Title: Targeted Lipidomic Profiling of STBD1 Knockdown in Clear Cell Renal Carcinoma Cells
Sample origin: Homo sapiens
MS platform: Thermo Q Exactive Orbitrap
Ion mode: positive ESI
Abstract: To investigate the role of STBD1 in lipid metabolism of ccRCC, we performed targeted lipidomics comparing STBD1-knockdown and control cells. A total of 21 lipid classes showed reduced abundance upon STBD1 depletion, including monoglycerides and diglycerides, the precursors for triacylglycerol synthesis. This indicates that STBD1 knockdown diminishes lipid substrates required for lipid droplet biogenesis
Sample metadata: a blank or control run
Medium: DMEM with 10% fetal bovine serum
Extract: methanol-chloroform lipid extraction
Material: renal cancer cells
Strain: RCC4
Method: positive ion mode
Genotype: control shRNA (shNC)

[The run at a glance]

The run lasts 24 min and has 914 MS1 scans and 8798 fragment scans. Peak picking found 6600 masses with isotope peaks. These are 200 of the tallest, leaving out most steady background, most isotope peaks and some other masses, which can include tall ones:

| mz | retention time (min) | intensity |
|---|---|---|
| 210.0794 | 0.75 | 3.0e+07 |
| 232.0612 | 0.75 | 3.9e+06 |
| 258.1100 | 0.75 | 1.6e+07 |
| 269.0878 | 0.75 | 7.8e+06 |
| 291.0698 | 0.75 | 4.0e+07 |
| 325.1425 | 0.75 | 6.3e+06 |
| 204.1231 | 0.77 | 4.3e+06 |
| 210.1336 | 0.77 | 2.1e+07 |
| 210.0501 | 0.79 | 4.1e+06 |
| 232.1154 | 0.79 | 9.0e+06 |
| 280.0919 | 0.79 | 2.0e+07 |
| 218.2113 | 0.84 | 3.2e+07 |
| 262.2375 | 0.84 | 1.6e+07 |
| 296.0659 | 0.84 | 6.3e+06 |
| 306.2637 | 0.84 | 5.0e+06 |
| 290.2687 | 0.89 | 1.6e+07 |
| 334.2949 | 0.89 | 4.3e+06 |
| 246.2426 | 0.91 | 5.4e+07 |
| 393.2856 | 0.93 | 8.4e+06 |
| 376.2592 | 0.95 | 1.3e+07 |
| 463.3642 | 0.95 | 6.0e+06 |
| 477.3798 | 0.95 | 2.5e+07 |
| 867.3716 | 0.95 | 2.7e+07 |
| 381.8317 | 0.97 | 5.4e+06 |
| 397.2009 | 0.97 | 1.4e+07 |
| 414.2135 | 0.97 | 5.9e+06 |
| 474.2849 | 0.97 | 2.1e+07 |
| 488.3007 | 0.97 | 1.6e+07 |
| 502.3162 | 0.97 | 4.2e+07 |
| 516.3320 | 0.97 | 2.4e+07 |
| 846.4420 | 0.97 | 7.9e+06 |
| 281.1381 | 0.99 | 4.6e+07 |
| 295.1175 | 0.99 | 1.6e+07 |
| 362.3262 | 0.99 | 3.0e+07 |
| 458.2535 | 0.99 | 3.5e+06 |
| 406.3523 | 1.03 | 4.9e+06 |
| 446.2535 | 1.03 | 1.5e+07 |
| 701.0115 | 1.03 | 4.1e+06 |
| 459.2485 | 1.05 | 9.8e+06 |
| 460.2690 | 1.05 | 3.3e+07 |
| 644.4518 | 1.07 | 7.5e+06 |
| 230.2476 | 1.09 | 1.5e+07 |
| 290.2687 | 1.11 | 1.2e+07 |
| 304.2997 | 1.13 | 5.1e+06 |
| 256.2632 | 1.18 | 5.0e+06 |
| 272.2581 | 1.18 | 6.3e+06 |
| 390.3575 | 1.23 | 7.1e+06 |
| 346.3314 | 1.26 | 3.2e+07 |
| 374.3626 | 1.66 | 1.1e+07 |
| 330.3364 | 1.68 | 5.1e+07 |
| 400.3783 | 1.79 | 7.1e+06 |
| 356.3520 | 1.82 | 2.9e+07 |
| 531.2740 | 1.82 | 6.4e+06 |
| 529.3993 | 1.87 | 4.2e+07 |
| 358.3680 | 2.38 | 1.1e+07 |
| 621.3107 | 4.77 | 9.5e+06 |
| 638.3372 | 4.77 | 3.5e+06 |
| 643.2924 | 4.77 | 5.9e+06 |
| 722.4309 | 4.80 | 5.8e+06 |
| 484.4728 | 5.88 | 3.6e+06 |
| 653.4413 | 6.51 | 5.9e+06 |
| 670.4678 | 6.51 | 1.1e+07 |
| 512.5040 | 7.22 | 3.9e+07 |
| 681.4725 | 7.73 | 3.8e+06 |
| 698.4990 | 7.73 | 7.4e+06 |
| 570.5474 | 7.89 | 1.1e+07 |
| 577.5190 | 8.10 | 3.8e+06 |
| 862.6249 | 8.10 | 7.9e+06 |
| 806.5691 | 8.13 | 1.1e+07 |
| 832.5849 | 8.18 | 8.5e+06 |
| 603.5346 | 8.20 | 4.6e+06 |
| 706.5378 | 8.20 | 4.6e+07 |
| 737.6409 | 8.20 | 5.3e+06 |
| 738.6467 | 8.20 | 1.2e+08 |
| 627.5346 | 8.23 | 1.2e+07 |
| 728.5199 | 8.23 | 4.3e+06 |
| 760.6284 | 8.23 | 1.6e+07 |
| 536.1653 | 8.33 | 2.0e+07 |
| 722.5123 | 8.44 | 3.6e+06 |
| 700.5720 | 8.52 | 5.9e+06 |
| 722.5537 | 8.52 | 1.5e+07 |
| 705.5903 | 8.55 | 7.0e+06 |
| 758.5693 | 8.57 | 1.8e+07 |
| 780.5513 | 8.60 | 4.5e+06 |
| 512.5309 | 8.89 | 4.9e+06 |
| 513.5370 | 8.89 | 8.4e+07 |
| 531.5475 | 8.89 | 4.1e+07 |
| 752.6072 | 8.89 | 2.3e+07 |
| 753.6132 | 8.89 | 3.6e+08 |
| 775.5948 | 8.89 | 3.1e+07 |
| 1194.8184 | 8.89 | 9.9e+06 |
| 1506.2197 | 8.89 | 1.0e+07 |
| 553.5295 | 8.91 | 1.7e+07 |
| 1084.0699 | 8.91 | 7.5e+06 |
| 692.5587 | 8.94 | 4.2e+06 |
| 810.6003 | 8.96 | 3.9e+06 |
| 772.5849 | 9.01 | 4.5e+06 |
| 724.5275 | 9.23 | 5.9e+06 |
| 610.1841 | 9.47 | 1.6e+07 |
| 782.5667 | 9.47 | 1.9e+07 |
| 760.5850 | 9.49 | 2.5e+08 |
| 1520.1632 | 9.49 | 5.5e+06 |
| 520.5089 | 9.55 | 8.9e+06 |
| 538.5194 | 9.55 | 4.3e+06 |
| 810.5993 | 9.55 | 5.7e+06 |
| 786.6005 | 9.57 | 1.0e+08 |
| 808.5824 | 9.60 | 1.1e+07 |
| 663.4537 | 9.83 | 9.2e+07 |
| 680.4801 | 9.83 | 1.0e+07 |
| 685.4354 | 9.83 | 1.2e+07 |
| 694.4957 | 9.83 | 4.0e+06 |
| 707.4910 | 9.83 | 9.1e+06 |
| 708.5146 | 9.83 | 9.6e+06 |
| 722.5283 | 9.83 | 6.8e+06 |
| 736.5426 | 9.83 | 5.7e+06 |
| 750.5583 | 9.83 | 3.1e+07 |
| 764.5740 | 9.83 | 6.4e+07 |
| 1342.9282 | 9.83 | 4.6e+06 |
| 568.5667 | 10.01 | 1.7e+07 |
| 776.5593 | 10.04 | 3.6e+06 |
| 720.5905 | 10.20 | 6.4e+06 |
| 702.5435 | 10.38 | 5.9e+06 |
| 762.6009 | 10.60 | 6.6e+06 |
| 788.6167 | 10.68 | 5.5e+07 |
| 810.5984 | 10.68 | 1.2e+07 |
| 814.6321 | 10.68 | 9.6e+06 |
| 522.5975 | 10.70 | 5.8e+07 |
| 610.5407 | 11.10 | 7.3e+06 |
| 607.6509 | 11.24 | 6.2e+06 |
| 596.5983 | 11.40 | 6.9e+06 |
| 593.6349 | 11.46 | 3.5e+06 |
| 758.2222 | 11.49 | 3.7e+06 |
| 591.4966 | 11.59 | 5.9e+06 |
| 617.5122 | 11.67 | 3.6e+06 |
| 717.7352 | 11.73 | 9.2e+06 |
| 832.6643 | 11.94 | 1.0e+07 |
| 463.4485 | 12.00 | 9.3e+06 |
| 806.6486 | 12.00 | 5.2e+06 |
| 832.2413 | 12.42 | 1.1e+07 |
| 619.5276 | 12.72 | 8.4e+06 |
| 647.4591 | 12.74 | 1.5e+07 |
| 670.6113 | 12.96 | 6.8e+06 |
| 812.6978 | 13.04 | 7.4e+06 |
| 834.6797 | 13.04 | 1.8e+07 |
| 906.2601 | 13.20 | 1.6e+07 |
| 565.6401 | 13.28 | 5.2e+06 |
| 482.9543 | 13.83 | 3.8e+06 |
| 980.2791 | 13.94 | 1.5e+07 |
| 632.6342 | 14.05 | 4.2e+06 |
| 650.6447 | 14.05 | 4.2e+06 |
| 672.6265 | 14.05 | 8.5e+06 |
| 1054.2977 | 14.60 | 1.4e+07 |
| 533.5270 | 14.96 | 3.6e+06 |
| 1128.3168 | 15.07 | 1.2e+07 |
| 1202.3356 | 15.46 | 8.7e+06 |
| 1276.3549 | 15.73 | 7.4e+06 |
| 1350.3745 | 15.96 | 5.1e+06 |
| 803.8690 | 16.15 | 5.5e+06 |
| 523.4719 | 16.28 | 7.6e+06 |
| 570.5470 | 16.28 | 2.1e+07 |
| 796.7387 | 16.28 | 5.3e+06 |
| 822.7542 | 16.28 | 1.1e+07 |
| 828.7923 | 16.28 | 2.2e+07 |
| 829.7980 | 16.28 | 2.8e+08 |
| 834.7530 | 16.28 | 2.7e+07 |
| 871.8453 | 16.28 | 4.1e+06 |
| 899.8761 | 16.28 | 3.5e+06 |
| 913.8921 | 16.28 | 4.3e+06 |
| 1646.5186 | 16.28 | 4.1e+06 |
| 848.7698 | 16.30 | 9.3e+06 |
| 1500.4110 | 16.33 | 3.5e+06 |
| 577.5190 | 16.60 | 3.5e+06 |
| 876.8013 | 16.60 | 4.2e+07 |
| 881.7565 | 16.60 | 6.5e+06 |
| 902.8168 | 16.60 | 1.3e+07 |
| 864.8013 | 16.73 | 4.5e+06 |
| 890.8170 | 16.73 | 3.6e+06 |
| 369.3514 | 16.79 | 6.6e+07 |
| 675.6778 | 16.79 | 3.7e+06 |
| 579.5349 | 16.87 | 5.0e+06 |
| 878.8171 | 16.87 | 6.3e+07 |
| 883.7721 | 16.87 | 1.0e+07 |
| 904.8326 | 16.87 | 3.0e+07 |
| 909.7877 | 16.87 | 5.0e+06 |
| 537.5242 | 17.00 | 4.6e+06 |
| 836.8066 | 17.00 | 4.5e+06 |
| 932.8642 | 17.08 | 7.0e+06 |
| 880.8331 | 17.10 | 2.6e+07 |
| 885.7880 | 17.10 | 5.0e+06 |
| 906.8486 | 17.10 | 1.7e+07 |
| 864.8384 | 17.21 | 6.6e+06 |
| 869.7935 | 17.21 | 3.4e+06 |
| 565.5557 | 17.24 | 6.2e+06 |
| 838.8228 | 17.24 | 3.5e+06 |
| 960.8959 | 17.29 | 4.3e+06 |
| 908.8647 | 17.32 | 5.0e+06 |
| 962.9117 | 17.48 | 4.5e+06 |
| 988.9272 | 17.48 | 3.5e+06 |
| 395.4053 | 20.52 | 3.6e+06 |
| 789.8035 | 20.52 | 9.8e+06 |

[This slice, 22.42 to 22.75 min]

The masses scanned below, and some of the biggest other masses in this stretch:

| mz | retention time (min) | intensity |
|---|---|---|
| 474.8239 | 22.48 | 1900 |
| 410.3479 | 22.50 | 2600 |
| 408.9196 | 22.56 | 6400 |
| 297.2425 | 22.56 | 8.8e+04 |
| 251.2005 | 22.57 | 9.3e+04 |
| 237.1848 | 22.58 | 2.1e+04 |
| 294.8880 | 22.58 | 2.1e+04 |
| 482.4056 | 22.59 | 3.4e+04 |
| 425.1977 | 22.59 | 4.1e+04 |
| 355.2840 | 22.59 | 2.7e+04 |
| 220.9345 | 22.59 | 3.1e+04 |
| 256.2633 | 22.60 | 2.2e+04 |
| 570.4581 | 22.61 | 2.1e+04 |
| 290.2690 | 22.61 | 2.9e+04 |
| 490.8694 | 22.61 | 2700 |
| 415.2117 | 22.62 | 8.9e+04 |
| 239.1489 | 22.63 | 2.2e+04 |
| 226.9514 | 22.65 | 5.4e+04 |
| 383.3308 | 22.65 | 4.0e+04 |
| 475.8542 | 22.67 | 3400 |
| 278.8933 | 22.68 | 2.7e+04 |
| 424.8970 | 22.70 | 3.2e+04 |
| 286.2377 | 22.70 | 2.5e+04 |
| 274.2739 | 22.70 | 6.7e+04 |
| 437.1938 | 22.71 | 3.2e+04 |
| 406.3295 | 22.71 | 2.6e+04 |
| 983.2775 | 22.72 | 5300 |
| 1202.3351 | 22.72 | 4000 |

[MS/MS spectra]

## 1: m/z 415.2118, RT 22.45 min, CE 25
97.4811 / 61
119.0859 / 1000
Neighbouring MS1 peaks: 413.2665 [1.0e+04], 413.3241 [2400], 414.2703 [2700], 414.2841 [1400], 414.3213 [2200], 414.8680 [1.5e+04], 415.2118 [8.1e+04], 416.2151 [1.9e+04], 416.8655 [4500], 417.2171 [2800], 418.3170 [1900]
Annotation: Ion formula probably C24H31O6+.
Structure candidates for C24H30O6 [M+H]+, most likely first: Dimethyldibenzylidene sorbitol, Cc1ccc(C2OC3COC(c4ccc(C)c(C)c4)OC3C(C(O)CO)O2)cc1C 0.25; CCc1ccc(C2OC3COC(c4ccc(CC)cc4)OC3C(C(O)CO)O2)cc1 0.05; something else 0.70
Fragment ions: 119.0859 C9H11+

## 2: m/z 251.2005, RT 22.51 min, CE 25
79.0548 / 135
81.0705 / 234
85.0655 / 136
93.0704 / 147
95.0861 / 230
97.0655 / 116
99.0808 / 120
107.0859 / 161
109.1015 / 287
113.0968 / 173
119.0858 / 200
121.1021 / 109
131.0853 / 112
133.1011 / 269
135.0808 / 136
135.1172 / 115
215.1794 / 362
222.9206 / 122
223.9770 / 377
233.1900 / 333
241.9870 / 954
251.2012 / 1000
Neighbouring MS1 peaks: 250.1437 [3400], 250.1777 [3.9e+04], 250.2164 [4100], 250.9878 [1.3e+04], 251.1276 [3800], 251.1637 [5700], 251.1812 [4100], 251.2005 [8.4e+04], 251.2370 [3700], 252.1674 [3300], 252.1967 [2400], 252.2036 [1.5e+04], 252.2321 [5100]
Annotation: Composition C16H27O2+; not identified further.
Fragment ions: 79.0548 C6H7+; 81.0705 C6H9+; 85.0655 C5H9O+; 93.0704 C7H9+; 95.0861 C7H11+; 97.0655 C6H9O+; 99.0808 C6H11O+; 107.0859 C8H11+; 109.1015 C8H13+; 113.0968 C7H13O+; 119.0858 C9H11+; 121.1021 C9H13+; 131.0853 C10H11+; 133.1011 C10H13+; 135.0808 C9H11O+; 135.1172 C10H15+; 251.2012 C16H27O2+ precursor

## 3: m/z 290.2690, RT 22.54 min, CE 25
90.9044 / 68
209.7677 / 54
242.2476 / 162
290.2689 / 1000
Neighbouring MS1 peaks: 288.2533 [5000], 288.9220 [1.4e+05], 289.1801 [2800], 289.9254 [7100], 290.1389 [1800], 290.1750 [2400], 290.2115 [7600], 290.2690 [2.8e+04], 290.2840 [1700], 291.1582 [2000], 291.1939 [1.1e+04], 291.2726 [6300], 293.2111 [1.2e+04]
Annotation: Ion formula probably C16H36NO3+. This scan alone may not settle the call.

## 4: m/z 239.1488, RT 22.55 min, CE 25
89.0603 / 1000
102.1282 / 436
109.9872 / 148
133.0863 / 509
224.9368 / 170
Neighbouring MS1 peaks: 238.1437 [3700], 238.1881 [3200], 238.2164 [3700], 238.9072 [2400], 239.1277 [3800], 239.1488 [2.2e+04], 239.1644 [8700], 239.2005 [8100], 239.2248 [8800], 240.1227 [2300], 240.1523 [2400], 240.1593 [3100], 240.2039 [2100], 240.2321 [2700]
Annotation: [M+H]+ of C10H22O6; best candidate, uncertain: pentaethylene glycol, OCCOCCOCCOCCOCCO. Likely class: Organooxygen compounds. The spectrum may be mixed.
Structure candidates for C10H22O6 [M+H]+, most likely first: pentaethylene glycol, OCCOCCOCCOCCOCCO 0.67; something else 0.33
Fragment ions: 89.0603 C4H9O2+; 133.0863 C6H13O3+

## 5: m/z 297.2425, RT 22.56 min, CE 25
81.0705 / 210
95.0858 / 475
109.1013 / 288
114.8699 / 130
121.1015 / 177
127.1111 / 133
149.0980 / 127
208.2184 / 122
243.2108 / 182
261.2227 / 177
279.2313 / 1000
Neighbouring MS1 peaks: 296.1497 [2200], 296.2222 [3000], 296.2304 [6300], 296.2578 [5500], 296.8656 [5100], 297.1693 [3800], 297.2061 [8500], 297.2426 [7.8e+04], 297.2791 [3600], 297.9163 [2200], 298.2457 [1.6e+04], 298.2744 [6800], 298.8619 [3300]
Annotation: Composition C18H33O3+; not identified further.

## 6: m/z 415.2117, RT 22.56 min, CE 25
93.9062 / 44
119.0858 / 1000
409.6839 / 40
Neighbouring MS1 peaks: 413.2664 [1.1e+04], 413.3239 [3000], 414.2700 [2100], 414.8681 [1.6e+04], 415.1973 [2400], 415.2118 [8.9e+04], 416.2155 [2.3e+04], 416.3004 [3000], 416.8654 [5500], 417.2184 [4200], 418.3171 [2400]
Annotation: Ion formula probably C24H31O6+.
Fragment ions: 119.0858 C9H11+

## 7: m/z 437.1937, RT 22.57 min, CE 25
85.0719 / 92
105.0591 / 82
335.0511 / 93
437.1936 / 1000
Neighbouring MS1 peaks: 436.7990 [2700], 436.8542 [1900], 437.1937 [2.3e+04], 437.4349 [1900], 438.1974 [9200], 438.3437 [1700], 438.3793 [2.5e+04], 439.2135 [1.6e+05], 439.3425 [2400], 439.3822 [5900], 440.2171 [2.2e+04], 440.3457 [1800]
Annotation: Ion formula probably C24H30NaO6+. Another ion of the same compound would help confirm this.

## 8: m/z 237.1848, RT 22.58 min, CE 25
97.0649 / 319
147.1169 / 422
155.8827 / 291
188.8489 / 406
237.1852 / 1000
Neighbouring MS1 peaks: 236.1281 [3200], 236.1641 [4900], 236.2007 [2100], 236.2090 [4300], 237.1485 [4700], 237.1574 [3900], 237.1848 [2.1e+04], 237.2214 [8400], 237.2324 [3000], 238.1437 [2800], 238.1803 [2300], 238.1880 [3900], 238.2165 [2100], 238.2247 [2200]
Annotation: Composition C15H25O2+; not identified further.
Fragment ions: 97.0649 C6H9O+; 147.1169 C11H15+ (C4H10O2 lost); 237.1852 C15H25O2+ precursor

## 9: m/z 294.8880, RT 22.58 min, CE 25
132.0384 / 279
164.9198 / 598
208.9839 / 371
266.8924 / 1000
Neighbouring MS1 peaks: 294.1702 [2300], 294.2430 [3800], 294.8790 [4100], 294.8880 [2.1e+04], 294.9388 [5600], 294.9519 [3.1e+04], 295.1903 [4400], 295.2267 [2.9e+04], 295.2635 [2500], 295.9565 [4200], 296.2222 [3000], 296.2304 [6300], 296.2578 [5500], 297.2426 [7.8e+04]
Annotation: Reads as inorganic or metal-containing ion. The spectrum may be mixed.

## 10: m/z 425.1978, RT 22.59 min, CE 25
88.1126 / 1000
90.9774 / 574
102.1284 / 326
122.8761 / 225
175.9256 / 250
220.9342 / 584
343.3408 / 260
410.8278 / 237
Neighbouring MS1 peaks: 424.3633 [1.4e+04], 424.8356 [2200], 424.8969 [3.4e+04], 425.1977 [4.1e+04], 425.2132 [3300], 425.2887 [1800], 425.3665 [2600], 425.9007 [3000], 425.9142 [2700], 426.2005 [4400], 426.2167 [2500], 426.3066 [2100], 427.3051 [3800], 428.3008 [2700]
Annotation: Small ions: 102.1284 C6H16N+, 88.1126 C5H14N+. The spectrum may be mixed.

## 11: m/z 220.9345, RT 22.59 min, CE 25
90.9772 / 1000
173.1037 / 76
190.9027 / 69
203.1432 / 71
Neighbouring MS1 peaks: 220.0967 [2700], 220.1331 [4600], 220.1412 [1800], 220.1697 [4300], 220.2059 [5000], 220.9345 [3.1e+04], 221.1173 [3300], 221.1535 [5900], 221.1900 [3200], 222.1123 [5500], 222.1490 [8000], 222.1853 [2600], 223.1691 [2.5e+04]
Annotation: Reads as inorganic or metal-containing ion.

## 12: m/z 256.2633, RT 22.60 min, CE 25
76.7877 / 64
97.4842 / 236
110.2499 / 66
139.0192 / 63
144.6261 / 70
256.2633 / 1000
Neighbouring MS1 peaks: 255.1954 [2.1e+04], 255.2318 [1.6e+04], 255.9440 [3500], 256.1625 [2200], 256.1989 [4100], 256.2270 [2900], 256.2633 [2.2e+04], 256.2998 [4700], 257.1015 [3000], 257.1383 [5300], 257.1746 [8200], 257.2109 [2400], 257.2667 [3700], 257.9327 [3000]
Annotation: Ion formula probably C16H34NO+. Another ion of the same compound would help confirm this.

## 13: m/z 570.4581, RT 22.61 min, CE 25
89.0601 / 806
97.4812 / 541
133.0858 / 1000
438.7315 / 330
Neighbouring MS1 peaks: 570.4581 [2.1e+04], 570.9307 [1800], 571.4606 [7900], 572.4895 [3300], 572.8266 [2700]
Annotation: Ion C29H64NO9+, likely [M+NH4]+ of C29H60O9; structure open. This scan alone may not settle the call.
Fragment ions: 89.0601 C4H9O2+; 133.0858 C6H13O3+

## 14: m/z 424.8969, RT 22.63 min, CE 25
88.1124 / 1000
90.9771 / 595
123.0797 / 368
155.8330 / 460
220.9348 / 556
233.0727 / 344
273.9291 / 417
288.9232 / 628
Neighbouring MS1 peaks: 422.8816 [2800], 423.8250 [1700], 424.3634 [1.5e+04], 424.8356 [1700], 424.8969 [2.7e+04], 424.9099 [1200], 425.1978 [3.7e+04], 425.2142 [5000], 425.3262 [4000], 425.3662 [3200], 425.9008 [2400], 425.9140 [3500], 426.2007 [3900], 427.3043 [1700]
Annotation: Reads as inorganic or metal-containing ion. The spectrum may be mixed.

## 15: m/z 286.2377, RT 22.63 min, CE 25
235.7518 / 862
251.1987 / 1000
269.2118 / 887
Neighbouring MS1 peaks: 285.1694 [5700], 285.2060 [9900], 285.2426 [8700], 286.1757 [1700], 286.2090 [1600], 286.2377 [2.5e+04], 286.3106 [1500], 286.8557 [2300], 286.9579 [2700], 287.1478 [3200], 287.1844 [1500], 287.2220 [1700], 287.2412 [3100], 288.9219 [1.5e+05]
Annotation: Ion formula probably C16H32NO3+.

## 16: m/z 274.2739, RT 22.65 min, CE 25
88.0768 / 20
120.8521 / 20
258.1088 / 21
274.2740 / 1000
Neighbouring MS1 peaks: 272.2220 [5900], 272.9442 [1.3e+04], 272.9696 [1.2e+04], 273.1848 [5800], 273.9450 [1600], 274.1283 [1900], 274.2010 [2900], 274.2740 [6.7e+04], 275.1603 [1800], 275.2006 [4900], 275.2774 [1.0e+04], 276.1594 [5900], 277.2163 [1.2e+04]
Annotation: Composition C16H36NO2+; not identified further.

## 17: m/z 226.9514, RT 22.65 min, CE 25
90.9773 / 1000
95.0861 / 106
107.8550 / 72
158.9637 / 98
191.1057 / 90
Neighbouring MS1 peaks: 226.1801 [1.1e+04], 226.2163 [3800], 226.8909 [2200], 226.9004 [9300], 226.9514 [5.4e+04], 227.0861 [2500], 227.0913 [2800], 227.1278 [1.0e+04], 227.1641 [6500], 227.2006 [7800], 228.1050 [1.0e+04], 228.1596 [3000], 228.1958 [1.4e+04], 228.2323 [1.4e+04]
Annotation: Reads as salt cluster ion.

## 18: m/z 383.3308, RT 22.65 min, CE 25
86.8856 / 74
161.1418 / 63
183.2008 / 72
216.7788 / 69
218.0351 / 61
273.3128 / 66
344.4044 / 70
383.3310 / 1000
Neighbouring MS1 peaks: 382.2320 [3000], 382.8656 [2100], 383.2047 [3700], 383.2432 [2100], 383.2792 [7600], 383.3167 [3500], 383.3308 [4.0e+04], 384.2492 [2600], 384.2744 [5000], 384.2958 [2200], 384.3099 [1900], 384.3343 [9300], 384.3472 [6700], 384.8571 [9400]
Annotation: Ion formula probably C27H43O+. This scan alone may not settle the call.

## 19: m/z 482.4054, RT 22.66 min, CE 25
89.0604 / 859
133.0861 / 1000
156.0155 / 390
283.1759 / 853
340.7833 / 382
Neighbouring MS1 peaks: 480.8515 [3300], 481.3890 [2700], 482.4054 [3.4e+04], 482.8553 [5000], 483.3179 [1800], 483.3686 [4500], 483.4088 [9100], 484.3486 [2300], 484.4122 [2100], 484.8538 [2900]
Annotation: Ion C25H56NO7+, likely [M+NH4]+ of C25H52O7; structure open. Likely class: Organooxygen compounds. This scan alone may not settle the call.
Fragment ions: 283.1759 C12H27O7+

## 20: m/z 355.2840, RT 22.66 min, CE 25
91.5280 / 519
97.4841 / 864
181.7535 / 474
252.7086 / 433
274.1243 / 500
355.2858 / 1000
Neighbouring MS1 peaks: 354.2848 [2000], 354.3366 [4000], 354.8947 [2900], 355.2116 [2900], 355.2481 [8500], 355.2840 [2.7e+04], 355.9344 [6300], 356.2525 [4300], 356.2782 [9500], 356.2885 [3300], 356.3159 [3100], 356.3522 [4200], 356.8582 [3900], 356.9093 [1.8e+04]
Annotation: Ion formula probably C21H39O4+. This scan alone may not settle the call. Some main peaks are unassigned, so the spectrum may be mixed.

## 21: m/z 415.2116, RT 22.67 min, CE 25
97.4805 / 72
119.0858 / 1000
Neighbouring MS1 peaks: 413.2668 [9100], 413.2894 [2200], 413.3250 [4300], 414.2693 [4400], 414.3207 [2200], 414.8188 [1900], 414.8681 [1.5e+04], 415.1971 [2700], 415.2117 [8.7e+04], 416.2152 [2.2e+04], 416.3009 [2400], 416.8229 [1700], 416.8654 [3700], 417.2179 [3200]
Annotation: Ion formula probably C24H31O6+. This scan alone may not settle the call.
Fragment ions: 119.0858 C9H11+

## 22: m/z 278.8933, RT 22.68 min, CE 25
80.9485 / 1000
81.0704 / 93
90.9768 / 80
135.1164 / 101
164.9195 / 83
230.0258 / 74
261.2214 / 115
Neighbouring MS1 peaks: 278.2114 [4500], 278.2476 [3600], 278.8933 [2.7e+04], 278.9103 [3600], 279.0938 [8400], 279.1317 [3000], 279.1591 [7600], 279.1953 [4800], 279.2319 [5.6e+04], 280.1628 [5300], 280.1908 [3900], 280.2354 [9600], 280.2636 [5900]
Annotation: Reads as inorganic or metal-containing ion. This scan alone may not settle the call. The spectrum may be mixed.

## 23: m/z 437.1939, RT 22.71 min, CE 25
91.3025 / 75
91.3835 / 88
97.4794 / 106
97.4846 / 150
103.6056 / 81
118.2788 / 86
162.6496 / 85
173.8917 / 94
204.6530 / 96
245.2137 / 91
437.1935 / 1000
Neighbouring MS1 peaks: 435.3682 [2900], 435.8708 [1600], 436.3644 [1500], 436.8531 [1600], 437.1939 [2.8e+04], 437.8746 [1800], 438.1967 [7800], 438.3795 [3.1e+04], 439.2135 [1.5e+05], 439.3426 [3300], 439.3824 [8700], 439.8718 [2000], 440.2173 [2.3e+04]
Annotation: Ion formula probably C24H30NaO6+. Another ion of the same compound would help confirm this.

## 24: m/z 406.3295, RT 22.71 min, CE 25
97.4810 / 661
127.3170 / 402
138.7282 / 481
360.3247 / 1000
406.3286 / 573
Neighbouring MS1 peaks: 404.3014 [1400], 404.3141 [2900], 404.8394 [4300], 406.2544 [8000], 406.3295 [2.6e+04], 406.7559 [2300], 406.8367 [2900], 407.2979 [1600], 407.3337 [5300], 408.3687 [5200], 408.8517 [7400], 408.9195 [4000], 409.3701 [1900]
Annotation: Ion formula probably C23H45NNaO3+. This scan alone may not settle the call.

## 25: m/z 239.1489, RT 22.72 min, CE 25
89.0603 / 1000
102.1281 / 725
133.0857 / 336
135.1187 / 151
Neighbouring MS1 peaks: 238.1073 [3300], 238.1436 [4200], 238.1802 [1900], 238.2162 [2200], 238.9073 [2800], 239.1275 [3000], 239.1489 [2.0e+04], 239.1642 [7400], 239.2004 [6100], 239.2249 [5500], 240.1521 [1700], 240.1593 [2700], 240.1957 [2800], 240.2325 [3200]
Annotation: [M+H]+ of C10H22O6; best candidate, uncertain: pentaethylene glycol, OCCOCCOCCOCCOCCO. Likely class: Organooxygen compounds. The spectrum may be mixed.
Structure candidates for C10H22O6 [M+H]+, most likely first: pentaethylene glycol, OCCOCCOCCOCCOCCO 0.67; something else 0.33
Fragment ions: 89.0603 C4H9O2+; 133.0857 C6H13O3+

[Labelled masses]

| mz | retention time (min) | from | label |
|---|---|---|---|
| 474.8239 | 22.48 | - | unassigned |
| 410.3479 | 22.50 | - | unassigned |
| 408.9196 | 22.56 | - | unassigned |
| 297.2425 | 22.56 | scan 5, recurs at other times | probably C18H33O3+ (perhaps background, or a peak's tail) |
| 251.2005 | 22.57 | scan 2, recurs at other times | C16H27O2+ (perhaps background, or a peak's tail) |
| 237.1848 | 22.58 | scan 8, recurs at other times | C15H25O2+ (perhaps background, or a peak's tail) |
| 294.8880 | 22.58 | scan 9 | probably an inorganic or metal-containing ion |
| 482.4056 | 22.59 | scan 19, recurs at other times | probably C25H52O7 [M+NH4]+ (perhaps background, or a peak's tail) |
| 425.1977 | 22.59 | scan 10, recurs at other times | unassigned (perhaps background, or a peak's tail) |
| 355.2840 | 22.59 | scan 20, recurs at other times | tentatively C21H39O4+ (the spectrum may be mixed) (perhaps background, or a peak's tail) |
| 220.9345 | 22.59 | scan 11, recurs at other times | probably an inorganic or metal-containing ion (perhaps background, or a peak's tail) |
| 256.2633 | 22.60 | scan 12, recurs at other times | tentatively C16H34NO+ (perhaps background, or a peak's tail) |
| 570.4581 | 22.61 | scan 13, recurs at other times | probably C29H60O9 [M+NH4]+ (perhaps background, or a peak's tail) |
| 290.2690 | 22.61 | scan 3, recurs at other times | tentatively C16H36NO3+ (perhaps background, or a peak's tail) |
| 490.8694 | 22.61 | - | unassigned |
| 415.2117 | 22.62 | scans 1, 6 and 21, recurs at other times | tentatively C24H31O6+ (perhaps background, or a peak's tail) |
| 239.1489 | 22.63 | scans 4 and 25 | tentatively pentaethylene glycol, C10H22O6 [M+H]+ (the spectrum may be mixed), usually a lab contaminant |
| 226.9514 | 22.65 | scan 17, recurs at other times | probably a salt cluster ion (perhaps background, or a peak's tail) |
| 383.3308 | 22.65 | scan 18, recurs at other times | tentatively C27H43O+ (perhaps background, or a peak's tail) |
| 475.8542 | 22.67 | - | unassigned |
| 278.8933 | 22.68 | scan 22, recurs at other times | probably an inorganic or metal-containing ion (perhaps background, or a peak's tail) |
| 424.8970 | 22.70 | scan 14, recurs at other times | probably an inorganic or metal-containing ion (perhaps background, or a peak's tail) |
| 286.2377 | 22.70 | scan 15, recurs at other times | tentatively C16H32NO3+ (perhaps background, or a peak's tail) |
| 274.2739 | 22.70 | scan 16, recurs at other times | probably C16H36NO2+ (perhaps background, or a peak's tail) |
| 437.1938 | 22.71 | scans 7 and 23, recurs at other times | tentatively C24H30NaO6+ (perhaps background, or a peak's tail) |
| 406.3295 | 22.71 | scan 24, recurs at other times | tentatively C23H45NNaO3+ (perhaps background, or a peak's tail) |
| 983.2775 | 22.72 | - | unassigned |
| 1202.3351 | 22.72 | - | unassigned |